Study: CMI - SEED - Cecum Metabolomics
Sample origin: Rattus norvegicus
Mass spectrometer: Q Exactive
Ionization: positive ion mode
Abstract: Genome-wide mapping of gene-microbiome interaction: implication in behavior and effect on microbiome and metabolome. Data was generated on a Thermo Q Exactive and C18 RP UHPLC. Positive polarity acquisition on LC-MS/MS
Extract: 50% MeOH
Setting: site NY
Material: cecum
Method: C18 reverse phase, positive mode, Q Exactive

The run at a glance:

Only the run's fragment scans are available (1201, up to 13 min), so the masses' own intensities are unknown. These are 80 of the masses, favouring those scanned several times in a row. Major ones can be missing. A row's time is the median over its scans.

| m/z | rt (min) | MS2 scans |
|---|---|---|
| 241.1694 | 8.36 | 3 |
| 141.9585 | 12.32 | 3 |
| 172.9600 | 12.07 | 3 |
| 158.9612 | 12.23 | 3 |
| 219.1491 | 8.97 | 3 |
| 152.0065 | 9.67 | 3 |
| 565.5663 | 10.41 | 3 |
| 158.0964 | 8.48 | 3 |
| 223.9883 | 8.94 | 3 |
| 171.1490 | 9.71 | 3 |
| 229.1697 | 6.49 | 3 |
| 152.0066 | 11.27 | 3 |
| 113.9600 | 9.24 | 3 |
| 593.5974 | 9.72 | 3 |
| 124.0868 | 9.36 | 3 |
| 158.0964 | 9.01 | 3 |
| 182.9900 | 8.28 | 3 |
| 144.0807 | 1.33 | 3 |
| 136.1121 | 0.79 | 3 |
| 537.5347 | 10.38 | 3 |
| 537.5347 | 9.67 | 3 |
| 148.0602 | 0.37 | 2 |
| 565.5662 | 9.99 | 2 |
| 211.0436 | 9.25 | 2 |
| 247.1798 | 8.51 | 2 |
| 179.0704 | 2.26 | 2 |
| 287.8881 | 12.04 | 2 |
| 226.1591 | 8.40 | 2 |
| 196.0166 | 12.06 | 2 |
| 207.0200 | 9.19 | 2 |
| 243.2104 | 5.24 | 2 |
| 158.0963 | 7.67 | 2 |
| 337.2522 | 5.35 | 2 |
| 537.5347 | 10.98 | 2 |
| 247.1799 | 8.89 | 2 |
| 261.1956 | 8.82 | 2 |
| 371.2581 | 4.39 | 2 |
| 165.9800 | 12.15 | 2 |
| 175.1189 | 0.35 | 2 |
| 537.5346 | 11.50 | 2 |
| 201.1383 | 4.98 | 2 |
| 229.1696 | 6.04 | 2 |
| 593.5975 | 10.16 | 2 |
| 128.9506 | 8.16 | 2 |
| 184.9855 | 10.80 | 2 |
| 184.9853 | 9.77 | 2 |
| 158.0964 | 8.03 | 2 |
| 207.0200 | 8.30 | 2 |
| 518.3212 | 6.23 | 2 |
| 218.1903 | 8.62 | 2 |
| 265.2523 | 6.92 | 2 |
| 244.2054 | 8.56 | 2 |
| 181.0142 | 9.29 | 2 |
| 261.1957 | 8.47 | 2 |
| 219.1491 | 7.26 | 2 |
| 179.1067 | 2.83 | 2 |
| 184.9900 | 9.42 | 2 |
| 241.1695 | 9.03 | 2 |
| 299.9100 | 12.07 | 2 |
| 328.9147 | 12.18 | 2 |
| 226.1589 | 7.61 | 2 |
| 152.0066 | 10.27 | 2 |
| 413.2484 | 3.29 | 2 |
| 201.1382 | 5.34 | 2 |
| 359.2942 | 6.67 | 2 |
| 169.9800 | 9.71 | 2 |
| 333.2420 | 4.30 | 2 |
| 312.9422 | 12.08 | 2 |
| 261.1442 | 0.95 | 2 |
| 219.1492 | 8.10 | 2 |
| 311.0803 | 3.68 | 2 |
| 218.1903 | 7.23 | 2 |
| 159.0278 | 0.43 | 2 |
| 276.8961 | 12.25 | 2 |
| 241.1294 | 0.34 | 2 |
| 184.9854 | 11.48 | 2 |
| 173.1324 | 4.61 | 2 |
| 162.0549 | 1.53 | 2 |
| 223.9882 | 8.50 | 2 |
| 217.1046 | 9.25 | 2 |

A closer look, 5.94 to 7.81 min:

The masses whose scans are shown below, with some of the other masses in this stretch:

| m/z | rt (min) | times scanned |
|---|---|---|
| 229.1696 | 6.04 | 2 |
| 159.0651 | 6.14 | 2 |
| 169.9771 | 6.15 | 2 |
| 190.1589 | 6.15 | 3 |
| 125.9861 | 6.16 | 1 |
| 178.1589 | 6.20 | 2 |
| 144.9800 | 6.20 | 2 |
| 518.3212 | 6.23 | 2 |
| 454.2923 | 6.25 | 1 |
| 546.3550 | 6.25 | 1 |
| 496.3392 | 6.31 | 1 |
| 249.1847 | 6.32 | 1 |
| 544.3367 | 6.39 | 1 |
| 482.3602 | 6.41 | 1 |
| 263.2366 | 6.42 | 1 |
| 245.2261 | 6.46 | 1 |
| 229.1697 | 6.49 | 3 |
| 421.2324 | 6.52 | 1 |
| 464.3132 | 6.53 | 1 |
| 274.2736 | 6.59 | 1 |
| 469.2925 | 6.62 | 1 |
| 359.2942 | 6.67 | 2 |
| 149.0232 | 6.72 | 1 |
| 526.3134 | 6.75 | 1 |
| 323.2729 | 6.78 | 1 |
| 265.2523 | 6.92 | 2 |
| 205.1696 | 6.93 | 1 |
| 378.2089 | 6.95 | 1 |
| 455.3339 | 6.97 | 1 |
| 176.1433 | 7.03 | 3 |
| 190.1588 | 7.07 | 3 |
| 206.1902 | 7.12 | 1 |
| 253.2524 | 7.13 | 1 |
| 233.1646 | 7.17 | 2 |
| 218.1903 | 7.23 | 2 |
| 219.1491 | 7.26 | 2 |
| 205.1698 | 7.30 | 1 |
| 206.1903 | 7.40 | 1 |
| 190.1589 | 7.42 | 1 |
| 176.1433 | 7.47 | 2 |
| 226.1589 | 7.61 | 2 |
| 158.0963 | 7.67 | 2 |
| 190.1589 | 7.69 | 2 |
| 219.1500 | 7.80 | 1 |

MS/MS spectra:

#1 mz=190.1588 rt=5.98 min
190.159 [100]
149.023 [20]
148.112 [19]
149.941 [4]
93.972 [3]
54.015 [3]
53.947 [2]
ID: Best ion formula, uncertain: C13H20N+.

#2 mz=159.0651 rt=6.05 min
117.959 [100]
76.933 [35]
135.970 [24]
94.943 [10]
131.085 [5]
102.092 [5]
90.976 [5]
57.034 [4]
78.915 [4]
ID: Reads as inorganic or metal-containing ion. Confidence 0.80.

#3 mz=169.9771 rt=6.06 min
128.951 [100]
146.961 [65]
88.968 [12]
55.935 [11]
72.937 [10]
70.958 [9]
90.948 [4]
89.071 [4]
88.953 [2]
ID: Reads as inorganic or metal-containing ion. Confidence 0.80.

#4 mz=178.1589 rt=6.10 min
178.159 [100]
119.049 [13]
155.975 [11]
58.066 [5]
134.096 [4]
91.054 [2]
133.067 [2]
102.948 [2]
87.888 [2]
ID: Best ion formula, uncertain: C12H20N+.

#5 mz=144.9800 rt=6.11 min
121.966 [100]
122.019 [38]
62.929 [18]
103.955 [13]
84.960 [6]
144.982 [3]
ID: Reads as inorganic or metal-containing ion. Confidence 0.80.

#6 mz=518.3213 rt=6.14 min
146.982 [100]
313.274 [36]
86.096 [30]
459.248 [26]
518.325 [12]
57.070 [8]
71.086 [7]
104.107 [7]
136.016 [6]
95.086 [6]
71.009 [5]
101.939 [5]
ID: Likely the lipid LPC 16:0 (C24H50NO7P, [M+Na]+). Confidence 0.70.
Peak assignments:
- 518.325 = C24H50NNaO7P+ (precursor)
- 459.248 = C21H41NaO7P+
- 313.274 = C19H37O3+
- 146.982 = C2H5NaO4P+
- 104.107 = C5H14NO+
- 95.086 = C7H11+
- 86.096 = C5H12N+
- 71.086 = C5H11+
- 71.009 = CH4NaO2+
- 57.070 = C4H9+

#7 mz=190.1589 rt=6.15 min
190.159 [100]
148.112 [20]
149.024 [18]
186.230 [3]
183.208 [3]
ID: Ion C13H20N+, likely [M+H]+ of C13H19N; structure open.

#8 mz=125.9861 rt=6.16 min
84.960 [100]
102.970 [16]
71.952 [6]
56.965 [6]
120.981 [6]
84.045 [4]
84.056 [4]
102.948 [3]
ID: Likely calcium adduct ion: CaC3H4NO2+. Confidence 0.65.

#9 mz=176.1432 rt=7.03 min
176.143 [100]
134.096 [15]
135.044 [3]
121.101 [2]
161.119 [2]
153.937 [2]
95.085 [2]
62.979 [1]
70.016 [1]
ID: Composition C12H18N+; not identified further. Confidence 0.99.
Peak assignments:
- 176.143 = C12H18N+ (precursor)
- 161.119 = C11H15N+•
- 134.096 = C9H12N+
- 121.101 = C9H13+
- 95.085 = C7H11+

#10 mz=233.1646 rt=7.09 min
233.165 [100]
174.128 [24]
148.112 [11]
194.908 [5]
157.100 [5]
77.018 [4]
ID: Ion C14H21N2O+, likely [M+H]+ of C14H20N2O; structure open. Confidence 0.90.
Peak assignments:
- 233.165 = C14H21N2O+ (precursor)
- 174.128 = C12H16N+
- 157.100 = C12H13+
- 148.112 = C10H14N+

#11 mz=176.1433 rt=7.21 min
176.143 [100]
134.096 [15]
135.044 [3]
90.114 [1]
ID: Composition C12H18N+; not identified further. Confidence 0.99.
Peak assignments:
- 176.143 = C12H18N+ (precursor)
- 134.096 = C9H12N+

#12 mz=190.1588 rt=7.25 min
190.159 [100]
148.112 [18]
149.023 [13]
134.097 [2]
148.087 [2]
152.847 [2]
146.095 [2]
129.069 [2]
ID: Composition C13H20N+; not identified further. Confidence 1.00.
Peak assignments:
- 190.159 = C13H20N+ (precursor)
- 148.112 = C10H14N+
- 146.095 = C10H12N+
- 134.097 = C9H12N+

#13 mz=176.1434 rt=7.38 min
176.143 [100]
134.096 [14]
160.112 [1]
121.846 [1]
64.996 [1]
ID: Composition C12H18N+; not identified further. Confidence 0.99.
Peak assignments:
- 176.143 = C12H18N+ (precursor)
- 160.112 = C11H14N+
- 134.096 = C9H12N+

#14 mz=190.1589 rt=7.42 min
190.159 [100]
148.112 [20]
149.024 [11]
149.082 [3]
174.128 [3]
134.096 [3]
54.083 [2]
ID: Composition C13H20N+; not identified further. Confidence 1.00.
Peak assignments:
- 190.159 = C13H20N+ (precursor)
- 174.128 = C12H16N+
- 148.112 = C10H14N+
- 134.096 = C9H12N+

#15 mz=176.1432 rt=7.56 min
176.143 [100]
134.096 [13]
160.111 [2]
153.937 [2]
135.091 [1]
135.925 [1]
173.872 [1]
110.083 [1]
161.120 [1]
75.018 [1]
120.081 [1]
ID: Composition C12H18N+; not identified further. Confidence 1.00.
Peak assignments:
- 176.143 = C12H18N+ (precursor)
- 160.111 = C11H14N+
- 134.096 = C9H12N+
- 120.081 = C8H10N+

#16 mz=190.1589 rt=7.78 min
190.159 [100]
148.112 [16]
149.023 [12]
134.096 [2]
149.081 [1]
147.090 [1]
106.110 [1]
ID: Composition C13H20N+; not identified further. Confidence 1.00.
Peak assignments:
- 190.159 = C13H20N+ (precursor)
- 148.112 = C10H14N+
- 134.096 = C9H12N+

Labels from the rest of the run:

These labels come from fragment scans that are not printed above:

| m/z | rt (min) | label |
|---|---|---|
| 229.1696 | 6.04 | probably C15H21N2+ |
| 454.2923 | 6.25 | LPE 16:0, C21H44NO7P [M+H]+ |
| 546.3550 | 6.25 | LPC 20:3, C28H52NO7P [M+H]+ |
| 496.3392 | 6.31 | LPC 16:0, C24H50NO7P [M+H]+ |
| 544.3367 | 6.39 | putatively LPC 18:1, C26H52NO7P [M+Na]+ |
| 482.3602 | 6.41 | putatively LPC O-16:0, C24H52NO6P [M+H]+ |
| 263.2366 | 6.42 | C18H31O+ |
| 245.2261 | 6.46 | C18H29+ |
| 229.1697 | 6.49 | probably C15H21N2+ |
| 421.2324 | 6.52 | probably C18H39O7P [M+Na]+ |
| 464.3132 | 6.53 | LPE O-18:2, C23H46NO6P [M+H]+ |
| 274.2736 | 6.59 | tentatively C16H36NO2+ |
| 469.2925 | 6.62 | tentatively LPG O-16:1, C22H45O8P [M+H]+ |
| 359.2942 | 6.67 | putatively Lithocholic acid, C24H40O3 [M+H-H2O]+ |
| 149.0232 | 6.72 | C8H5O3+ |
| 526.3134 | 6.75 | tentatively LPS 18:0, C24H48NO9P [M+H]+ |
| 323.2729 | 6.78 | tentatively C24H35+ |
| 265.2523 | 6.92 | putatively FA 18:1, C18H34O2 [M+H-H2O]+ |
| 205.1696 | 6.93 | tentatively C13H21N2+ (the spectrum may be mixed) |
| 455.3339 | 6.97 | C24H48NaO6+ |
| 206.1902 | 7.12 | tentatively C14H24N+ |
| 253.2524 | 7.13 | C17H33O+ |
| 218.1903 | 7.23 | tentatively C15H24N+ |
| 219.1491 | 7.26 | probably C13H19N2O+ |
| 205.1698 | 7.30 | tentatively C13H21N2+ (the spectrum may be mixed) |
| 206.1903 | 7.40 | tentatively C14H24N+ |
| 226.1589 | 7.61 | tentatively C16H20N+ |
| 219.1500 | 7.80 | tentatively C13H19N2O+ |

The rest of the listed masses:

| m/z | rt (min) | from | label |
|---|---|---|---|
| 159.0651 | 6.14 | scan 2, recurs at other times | probably an inorganic or metal-containing ion (perhaps background, or a peak's tail) |
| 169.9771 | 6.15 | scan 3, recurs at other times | probably an inorganic or metal-containing ion (perhaps background, or a peak's tail) |
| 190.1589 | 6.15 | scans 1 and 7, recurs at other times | probably C13H19N [M+H]+ (perhaps background, or a peak's tail) |
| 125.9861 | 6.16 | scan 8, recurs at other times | probably a calcium adduct ion (perhaps background, or a peak's tail) |
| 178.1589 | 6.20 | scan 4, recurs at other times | tentatively C12H20N+ (perhaps background, or a peak's tail) |
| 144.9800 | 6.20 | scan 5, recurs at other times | probably an inorganic or metal-containing ion (perhaps background, or a peak's tail) |
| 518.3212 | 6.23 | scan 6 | likely LPC 16:0, C24H50NO7P [M+Na]+ |
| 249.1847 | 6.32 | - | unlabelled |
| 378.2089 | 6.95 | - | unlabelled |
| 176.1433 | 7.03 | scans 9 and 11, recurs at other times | C12H18N+ (perhaps background, or a peak's tail) |
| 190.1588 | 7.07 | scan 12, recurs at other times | C13H20N+ (perhaps background, or a peak's tail) |
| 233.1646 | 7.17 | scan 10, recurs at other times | probably C14H20N2O [M+H]+ (perhaps background, or a peak's tail) |
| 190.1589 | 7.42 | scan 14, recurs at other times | C13H20N+ (perhaps background, or a peak's tail) |
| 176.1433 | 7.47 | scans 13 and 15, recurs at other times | C12H18N+ (perhaps background, or a peak's tail) |
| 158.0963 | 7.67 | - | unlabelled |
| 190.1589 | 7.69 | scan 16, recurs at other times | C13H20N+ (perhaps background, or a peak's tail) |